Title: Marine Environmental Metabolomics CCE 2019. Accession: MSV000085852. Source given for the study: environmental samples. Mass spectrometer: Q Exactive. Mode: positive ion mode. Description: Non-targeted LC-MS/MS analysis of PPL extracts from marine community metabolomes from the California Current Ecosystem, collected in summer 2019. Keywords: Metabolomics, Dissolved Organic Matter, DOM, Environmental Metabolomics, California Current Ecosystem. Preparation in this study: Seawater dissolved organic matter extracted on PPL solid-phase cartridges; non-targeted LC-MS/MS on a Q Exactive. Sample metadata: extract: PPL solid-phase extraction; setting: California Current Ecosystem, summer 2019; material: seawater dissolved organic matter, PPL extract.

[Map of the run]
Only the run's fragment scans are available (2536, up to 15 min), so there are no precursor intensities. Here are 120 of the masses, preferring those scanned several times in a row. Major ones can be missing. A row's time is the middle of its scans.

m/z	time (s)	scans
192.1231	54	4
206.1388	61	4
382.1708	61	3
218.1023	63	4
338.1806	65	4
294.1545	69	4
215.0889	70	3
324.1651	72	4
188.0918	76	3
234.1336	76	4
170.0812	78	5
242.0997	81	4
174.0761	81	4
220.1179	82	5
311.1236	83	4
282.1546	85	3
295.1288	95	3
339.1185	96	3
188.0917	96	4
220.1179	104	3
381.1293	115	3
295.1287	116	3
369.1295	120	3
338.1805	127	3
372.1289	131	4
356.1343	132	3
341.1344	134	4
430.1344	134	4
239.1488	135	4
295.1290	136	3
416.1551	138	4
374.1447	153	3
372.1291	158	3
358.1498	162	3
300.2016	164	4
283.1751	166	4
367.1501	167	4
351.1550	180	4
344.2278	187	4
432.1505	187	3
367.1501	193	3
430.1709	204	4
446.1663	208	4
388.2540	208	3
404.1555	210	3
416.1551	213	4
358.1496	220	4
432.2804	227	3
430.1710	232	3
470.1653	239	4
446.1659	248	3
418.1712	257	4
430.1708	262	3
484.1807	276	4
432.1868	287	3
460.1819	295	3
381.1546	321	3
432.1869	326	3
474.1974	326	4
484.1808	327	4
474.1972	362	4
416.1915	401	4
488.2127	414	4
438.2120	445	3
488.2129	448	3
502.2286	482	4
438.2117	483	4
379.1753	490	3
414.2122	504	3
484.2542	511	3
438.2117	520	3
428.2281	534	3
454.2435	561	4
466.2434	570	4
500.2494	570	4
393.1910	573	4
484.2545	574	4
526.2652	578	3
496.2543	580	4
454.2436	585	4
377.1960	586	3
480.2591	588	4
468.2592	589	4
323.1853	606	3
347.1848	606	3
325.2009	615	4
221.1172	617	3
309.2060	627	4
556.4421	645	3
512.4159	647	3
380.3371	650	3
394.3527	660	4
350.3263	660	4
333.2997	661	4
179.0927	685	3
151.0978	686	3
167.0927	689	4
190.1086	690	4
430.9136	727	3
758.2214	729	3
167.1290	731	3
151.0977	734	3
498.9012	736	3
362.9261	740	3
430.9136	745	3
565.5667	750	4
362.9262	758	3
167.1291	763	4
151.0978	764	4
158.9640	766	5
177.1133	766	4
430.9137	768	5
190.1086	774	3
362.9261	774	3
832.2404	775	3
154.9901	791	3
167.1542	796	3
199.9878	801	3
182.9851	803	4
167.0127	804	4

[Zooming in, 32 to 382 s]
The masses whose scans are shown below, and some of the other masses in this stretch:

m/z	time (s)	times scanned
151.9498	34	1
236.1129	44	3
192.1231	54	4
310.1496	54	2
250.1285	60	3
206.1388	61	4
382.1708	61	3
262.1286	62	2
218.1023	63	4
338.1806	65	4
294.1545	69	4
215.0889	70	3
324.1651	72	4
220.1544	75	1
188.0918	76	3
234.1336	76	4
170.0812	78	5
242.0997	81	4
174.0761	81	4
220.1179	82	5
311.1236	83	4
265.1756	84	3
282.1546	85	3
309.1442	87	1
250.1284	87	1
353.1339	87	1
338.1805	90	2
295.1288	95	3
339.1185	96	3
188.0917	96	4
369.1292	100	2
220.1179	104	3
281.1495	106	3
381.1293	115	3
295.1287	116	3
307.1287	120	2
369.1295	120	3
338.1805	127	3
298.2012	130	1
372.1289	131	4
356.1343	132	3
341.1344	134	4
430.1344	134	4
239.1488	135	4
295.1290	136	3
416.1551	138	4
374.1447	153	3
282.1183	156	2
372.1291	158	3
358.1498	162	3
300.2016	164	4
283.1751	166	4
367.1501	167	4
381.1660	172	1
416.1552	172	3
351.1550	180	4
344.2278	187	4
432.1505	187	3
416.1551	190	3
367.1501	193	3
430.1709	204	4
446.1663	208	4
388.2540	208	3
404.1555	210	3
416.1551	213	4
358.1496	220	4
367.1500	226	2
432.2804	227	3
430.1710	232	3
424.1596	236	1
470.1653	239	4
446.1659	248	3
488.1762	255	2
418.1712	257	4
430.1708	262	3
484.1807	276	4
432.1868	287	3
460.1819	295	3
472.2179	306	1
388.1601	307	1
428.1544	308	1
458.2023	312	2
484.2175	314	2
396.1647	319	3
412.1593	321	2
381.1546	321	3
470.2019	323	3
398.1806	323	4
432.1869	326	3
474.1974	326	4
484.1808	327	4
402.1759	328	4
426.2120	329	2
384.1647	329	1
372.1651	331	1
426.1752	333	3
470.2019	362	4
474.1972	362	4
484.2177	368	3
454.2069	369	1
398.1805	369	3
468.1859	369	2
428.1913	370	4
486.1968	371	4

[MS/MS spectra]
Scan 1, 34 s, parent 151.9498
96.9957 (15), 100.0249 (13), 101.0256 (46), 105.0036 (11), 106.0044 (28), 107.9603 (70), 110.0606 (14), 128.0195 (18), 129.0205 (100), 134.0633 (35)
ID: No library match. Formula: undetermined. Losses from the precursor: CO2 to 107.9603.

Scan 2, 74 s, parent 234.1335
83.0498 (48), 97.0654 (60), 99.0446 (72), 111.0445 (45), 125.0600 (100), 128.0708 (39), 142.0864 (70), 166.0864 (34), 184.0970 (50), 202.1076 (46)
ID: [M+H]+ of C10H19NO5; a weak lead is N-(4-hydroxy-2,5-dimethoxy-6-methyloxan-3-yl)acetamide, COC1OC(C)C(OC)C(O)C1NC(C)=O or something close to it. Estimated probability 0.51.
Assigned peaks: 83.0498: C5H7O+; 97.0654: C6H9O+; 99.0446: C5H7O2+; 111.0445: C6H7O2+; 125.0600: C7H9O2+; 128.0708: C6H10NO2+; 142.0864: C7H12NO2+ (loss of C3H8O3); 166.0864: C9H12NO2+; 184.0970: C9H14NO3+; 202.1076: C9H16NO4+ (loss of CH4O)

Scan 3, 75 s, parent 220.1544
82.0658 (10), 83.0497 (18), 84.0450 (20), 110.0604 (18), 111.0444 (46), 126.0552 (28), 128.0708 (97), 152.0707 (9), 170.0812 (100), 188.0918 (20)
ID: C10H22NO4+; most likely C10H21NO4 as [M+H]+. No structure assigned. Much of the strong signal is not assigned to this ion.

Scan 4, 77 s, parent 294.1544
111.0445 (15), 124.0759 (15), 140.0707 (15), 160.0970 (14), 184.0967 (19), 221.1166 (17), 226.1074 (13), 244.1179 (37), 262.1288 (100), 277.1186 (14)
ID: C12H24NO7+; most likely C12H23NO7 as [M+H]+. No structure assigned. Estimated probability 0.89.
Assigned peaks: 111.0445: C6H7O2+; 124.0759: C7H10NO+; 140.0707: C7H10NO2+; 160.0970: C7H14NO3+; 184.0967: C9H14NO3+; 226.1074: C11H16NO4+; 244.1179: C11H18NO5+; 262.1288: C11H20NO6+ (loss of CH4O)

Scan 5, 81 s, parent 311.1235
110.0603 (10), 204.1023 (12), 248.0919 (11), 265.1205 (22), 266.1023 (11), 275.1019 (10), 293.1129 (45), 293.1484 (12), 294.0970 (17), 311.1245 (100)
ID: C14H19N2O6+; most likely C14H18N2O6 as [M+H]+. No structure assigned. Estimated probability 0.80.
Assigned peaks: 110.0603: C6H8NO+; 204.1023: C12H14NO2+; 248.0919: C13H14NO4+ (loss of CH5NO2); 266.1023: C13H16NO5+ (loss of CH3NO); 311.1245: C14H19N2O6+ (precursor)

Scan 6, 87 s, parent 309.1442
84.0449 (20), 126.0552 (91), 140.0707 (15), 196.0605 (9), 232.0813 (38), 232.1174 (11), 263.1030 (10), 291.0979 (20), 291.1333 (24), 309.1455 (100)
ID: Tentative composition C15H21N2O5+. Estimated probability 0.82.
Assigned peaks: 84.0449: C4H6NO+; 126.0552: C6H8NO2+; 140.0707: C7H10NO2+; 196.0605: C9H10NO4+; 263.1030: C13H15N2O4+ (loss of C2H6O); 309.1455: C15H21N2O5+ (precursor)

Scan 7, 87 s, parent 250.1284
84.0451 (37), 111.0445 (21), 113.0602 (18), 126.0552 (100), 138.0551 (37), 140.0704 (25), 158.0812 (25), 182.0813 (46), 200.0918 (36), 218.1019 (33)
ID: C10H20NO6+; most likely C10H19NO6 as [M+H]+. No structure assigned. Estimated probability 0.86.
Assigned peaks: 84.0451: C4H6NO+; 111.0445: C6H7O2+; 113.0602: C6H9O2+; 126.0552: C6H8NO2+; 138.0551: C7H8NO2+; 140.0704: C7H10NO2+; 158.0812: C7H12NO3+ (loss of C3H8O3); 182.0813: C9H12NO3+; 200.0918: C9H14NO4+

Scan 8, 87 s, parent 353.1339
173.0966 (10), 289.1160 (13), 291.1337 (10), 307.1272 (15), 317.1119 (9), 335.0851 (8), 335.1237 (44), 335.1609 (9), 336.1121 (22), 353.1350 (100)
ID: The ion is C16H21N2O7+. This scan alone may not settle the call. Estimated probability 0.97.
Assigned peaks: 173.0966: C12H13O+; 289.1160: C12H19NO7+•; 335.1237: C16H19N2O6+ (loss of H2O); 353.1350: C16H21N2O7+ (precursor)

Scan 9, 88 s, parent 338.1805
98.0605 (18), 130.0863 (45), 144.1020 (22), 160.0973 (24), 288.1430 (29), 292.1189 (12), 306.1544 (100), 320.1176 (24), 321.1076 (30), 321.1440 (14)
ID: The ion is C14H28NO8+. This scan alone may not settle the call.

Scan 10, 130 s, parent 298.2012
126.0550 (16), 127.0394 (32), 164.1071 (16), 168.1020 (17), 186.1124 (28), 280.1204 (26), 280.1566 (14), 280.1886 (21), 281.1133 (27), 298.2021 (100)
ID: The ion is C16H28NO4+.

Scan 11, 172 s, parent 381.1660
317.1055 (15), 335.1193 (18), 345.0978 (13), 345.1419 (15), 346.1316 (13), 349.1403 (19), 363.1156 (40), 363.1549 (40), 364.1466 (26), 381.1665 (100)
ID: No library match. Formula: undetermined. Losses from the precursor: CH4O to 349.1403.

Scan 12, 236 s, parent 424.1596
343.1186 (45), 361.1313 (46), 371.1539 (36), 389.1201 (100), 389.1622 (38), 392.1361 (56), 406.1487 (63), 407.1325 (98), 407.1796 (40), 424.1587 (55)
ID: Tentative composition C20H26NO9+. This scan alone may not settle the call.

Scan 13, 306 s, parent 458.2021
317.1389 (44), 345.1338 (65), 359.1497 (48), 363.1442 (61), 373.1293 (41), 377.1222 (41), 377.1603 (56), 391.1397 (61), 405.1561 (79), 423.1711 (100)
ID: The ion is C21H32NO10+. Estimated probability 0.99.
Assigned peaks: 317.1389: C18H21O5+; 345.1338: C19H21O6+; 359.1497: C20H23O6+; 363.1442: C19H23O7+; 373.1293: C20H21O7+; 377.1603: C20H25O7+; 391.1397: C20H23O8+; 405.1561: C21H25O8+ (loss of 2 H2O + NH3)

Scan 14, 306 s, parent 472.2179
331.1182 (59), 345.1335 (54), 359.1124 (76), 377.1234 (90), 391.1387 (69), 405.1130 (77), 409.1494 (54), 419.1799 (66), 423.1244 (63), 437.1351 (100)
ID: The ion is C22H34NO10+.

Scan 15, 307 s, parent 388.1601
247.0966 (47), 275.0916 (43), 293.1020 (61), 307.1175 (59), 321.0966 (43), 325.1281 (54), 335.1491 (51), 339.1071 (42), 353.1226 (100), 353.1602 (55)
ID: C17H26NO9+; most likely C17H22O9 as [M+NH4]+. No structure assigned.

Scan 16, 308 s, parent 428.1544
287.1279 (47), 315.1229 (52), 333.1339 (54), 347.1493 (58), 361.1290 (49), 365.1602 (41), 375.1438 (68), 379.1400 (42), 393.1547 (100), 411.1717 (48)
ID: C19H26NO10+; most likely C19H22O10 as [M+NH4]+. No structure assigned. Estimated probability 0.93.
Assigned peaks: 287.1279: C17H19O4+; 315.1229: C18H19O5+; 333.1339: C18H21O6+ (loss of CH5NO4)

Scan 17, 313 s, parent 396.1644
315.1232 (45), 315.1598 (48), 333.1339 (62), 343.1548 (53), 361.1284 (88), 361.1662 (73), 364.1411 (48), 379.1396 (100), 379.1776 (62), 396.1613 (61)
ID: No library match. Formula: undetermined. Losses from the precursor: NH3 to 379.1396, H2O + NH3 to 361.1284.

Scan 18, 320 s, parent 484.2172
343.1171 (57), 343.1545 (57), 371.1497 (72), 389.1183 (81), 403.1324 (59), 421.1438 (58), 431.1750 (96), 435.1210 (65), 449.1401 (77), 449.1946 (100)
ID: The ion is C23H34NO10+. Much of the strong signal is not assigned to this ion.

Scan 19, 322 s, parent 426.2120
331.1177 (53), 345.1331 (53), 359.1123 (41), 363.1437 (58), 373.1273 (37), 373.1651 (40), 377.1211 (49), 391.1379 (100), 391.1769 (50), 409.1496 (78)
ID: C21H32NO8+; most likely C21H28O8 as [M+NH4]+. No structure assigned.

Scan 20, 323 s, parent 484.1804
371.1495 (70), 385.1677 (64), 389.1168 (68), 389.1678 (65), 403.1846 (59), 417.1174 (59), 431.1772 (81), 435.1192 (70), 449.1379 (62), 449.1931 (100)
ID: C22H30NO11+; most likely C22H26O11 as [M+NH4]+. No structure assigned.

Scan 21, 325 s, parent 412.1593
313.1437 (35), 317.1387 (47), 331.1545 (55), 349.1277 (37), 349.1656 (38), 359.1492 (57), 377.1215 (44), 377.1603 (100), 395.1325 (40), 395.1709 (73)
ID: C19H26NO9+; most likely C19H22O9 as [M+NH4]+. No structure assigned.

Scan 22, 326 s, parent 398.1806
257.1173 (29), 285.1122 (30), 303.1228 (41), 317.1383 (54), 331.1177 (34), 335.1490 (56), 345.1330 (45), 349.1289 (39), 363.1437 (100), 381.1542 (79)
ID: C19H28NO8+; most likely C19H24O8 as [M+NH4]+. No structure assigned. Estimated probability 0.97.
Assigned peaks: 257.1173: C16H17O3+; 285.1122: C17H17O4+; 303.1228: C17H19O5+; 317.1383: C18H21O5+; 331.1177: C18H19O6+; 335.1490: C18H23O6+ (loss of CH5NO2); 349.1289: C18H21O7+

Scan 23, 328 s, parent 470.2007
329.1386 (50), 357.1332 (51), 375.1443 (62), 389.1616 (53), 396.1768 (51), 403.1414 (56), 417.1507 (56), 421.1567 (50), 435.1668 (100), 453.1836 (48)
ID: C22H32NO10+; most likely C22H28O10 as [M+NH4]+. No structure assigned.

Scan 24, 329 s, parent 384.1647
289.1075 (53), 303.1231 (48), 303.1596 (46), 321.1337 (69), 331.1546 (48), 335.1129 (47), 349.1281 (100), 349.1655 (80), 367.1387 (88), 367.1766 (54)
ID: The ion is C18H26NO8+. Estimated probability 1.00.
Assigned peaks: 289.1075: C16H17O5+; 303.1231: C17H19O5+; 321.1337: C17H21O6+ (loss of CH5NO2); 335.1129: C17H19O7+; 367.1387: C18H23O8+ (loss of NH3)

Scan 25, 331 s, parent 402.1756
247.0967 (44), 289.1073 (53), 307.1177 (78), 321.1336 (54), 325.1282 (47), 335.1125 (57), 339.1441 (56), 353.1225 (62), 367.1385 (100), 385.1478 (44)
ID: C18H28NO9+; most likely C18H24O9 as [M+NH4]+. No structure assigned. Estimated probability 0.97.
Assigned peaks: 289.1073: C16H17O5+; 307.1177: C16H19O6+; 321.1336: C17H21O6+; 325.1282: C16H21O7+ (loss of C2H7NO2); 335.1125: C17H19O7+; 339.1441: C17H23O7+ (loss of CH5NO2)

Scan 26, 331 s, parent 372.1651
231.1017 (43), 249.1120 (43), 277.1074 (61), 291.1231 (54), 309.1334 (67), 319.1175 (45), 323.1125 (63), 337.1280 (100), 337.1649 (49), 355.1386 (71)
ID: C17H26NO8+; most likely C17H22O8 as [M+NH4]+. No structure assigned. Estimated probability 0.99.
Assigned peaks: 231.1017: C14H15O3+; 249.1120: C14H17O4+; 277.1074: C15H17O5+; 291.1231: C16H19O5+; 309.1334: C16H21O6+ (loss of CH5NO2); 323.1125: C16H19O7+

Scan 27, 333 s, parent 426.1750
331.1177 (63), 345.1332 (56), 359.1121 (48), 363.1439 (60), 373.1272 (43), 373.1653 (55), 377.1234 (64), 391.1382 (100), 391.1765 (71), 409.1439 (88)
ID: The ion is C20H28NO9+. Estimated probability 1.00.
Assigned peaks: 331.1177: C18H19O6+; 345.1332: C19H21O6+; 363.1439: C19H23O7+ (loss of CH5NO2); 377.1234: C19H21O8+

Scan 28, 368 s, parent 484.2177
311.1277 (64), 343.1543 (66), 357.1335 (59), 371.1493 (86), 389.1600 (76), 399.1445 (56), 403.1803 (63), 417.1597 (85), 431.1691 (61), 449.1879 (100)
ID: The ion is C23H34NO10+.

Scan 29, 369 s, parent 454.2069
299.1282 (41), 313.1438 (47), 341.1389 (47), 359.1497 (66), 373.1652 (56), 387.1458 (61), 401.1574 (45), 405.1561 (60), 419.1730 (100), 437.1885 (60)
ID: C22H32NO9+; most likely C22H28O9 as [M+NH4]+. No structure assigned. Estimated probability 0.98.
Assigned peaks: 313.1438: C19H21O4+; 341.1389: C20H21O5+; 359.1497: C20H23O6+; 373.1652: C21H25O6+; 387.1458: C21H23O7+; 405.1561: C21H25O8+

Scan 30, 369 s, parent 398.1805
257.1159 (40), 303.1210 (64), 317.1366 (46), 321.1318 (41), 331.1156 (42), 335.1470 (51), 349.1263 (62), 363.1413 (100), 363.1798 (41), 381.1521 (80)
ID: The ion is C19H28NO8+. This scan alone may not settle the call.

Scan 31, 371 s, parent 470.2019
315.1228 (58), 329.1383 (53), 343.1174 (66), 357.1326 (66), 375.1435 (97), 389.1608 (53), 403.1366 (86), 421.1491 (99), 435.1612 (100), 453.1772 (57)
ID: C22H32NO10+; most likely C22H28O10 as [M+NH4]+. No structure assigned.

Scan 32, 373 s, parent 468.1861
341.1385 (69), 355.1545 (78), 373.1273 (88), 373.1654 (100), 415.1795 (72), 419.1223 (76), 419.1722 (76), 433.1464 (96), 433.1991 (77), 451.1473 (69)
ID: Tentative composition C22H30NO10+.

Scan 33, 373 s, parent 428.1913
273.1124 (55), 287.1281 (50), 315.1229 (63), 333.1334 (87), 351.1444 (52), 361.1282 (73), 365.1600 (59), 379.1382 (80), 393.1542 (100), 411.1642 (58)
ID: C20H30NO9+; most likely C20H26O9 as [M+NH4]+. No structure assigned. Estimated probability 0.95.
Assigned peaks: 287.1281: C17H19O4+; 315.1229: C18H19O5+; 333.1334: C18H21O6+; 351.1444: C18H23O7+ (loss of C2H7NO2); 361.1282: C19H21O7+; 365.1600: C19H25O7+ (loss of CH5NO2)

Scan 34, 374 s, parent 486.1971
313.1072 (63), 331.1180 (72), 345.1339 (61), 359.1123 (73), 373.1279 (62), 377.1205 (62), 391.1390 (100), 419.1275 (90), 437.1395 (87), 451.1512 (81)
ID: Tentative composition C22H32NO11+.

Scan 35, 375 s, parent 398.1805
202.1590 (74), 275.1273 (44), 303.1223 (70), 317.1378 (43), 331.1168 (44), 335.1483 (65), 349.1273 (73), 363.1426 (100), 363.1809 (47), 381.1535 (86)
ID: The ion is C19H28NO8+. This scan alone may not settle the call.

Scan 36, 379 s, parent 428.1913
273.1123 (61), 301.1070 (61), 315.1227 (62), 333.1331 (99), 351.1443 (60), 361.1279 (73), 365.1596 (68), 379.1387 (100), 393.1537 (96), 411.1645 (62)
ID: C20H30NO9+; most likely C20H26O9 as [M+NH4]+. No structure assigned.

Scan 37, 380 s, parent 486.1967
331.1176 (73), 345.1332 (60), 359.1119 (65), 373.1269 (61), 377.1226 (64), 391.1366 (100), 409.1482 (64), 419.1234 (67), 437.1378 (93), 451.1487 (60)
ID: Tentative composition C22H32NO11+.

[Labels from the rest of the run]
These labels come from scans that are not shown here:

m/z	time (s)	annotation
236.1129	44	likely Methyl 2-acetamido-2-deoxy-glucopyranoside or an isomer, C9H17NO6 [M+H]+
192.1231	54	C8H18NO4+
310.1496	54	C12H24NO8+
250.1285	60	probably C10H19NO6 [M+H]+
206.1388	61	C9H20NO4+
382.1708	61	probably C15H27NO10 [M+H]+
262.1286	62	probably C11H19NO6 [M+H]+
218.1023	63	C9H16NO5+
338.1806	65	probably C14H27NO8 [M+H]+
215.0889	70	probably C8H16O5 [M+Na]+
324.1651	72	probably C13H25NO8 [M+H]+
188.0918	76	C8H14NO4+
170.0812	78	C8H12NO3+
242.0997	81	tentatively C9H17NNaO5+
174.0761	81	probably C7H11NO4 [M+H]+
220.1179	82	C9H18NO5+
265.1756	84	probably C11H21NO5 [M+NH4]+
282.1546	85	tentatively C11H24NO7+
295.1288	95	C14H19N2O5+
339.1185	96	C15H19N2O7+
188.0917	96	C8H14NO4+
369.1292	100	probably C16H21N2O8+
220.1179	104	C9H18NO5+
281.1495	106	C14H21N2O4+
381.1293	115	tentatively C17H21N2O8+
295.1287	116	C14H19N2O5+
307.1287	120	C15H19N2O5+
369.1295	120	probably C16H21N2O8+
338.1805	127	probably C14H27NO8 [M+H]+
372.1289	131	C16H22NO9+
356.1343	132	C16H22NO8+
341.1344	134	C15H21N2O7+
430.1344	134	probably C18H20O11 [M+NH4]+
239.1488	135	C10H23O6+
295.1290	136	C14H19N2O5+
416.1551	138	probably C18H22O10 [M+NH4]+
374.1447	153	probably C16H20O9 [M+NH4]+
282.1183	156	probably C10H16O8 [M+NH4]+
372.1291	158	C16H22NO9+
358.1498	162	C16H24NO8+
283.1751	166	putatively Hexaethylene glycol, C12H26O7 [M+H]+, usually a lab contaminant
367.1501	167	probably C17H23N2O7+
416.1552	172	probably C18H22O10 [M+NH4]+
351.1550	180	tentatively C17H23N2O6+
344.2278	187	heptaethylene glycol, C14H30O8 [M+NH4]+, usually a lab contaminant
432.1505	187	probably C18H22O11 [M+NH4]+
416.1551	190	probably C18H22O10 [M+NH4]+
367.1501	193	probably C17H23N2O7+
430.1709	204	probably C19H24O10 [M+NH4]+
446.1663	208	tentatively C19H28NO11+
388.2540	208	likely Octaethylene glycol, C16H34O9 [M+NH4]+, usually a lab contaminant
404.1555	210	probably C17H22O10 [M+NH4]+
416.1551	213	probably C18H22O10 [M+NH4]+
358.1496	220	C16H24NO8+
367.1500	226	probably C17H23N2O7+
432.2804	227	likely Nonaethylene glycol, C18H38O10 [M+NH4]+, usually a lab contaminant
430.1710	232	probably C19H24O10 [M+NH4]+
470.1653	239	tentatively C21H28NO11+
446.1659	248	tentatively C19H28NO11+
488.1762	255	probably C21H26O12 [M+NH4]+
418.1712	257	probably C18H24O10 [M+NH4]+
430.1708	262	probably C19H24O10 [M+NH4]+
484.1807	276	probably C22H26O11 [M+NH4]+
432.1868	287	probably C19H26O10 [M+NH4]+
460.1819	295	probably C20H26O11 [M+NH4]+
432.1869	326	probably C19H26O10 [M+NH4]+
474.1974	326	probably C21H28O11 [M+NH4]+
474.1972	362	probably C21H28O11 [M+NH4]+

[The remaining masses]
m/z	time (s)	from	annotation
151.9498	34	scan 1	no label
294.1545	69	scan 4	probably C12H23NO7 [M+H]+
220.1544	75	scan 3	probably C10H21NO4 [M+H]+ (the spectrum may be mixed)
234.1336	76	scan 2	tentatively N-(4-hydroxy-2,5-dimethoxy-6-methyloxan-3-yl)acetamide or an isomer, C10H19NO5 [M+H]+
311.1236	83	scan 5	probably C14H18N2O6 [M+H]+
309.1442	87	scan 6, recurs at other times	tentatively C15H21N2O5+ (perhaps background, or a peak's tail)
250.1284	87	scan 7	probably C10H19NO6 [M+H]+
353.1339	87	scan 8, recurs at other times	probably C16H21N2O7+ (perhaps background, or a peak's tail)
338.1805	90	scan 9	probably C14H28NO8+
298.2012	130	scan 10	probably C16H28NO4+
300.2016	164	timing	probably [M+NH4]+ of the molecule that gives 283.1751 (putatively Hexaethylene glycol), usually a lab contaminant
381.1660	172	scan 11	no label
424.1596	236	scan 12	tentatively C20H26NO9+
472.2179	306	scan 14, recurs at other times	probably C22H34NO10+ (perhaps background, or a peak's tail)
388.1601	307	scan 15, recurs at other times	probably C17H22O9 [M+NH4]+ (perhaps background, or a peak's tail)
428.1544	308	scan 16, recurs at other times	probably C19H22O10 [M+NH4]+ (perhaps background, or a peak's tail)
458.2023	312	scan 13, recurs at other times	C21H32NO10+ (perhaps background, or a peak's tail)
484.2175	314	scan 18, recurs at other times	probably C23H34NO10+ (the spectrum may be mixed) (perhaps background, or a peak's tail)
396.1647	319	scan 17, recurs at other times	no label (perhaps background, or a peak's tail)
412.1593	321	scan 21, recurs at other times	probably C19H22O9 [M+NH4]+ (perhaps background, or a peak's tail)
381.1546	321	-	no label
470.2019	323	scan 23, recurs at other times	probably C22H28O10 [M+NH4]+ (perhaps background, or a peak's tail)
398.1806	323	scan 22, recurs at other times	probably C19H24O8 [M+NH4]+ (perhaps background, or a peak's tail)
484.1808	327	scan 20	probably C22H26O11 [M+NH4]+
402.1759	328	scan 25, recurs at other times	probably C18H24O9 [M+NH4]+ (perhaps background, or a peak's tail)
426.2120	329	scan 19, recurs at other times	probably C21H28O8 [M+NH4]+ (perhaps background, or a peak's tail)
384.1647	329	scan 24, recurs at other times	C18H26NO8+ (perhaps background, or a peak's tail)
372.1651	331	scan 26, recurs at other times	probably C17H22O8 [M+NH4]+ (perhaps background, or a peak's tail)
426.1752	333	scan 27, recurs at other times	C20H28NO9+ (perhaps background, or a peak's tail)
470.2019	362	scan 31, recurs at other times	probably C22H28O10 [M+NH4]+ (perhaps background, or a peak's tail)
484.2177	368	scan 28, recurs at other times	probably C23H34NO10+ (perhaps background, or a peak's tail)
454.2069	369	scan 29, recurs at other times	probably C22H28O9 [M+NH4]+ (perhaps background, or a peak's tail)
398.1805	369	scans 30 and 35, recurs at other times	probably C19H28NO8+ (perhaps background, or a peak's tail)
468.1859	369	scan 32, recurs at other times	tentatively C22H30NO10+ (perhaps background, or a peak's tail)
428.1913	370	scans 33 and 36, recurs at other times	probably C20H26O9 [M+NH4]+ (perhaps background, or a peak's tail)
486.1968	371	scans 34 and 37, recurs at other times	tentatively C22H32NO11+ (perhaps background, or a peak's tail)

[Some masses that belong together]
- At 166 s, 2 masses probably come from one molecule, putatively Hexaethylene glycol (C12H26O7), usually a lab contaminant: 283.1751 [M+H]+ and 300.2016 [M+NH4]+.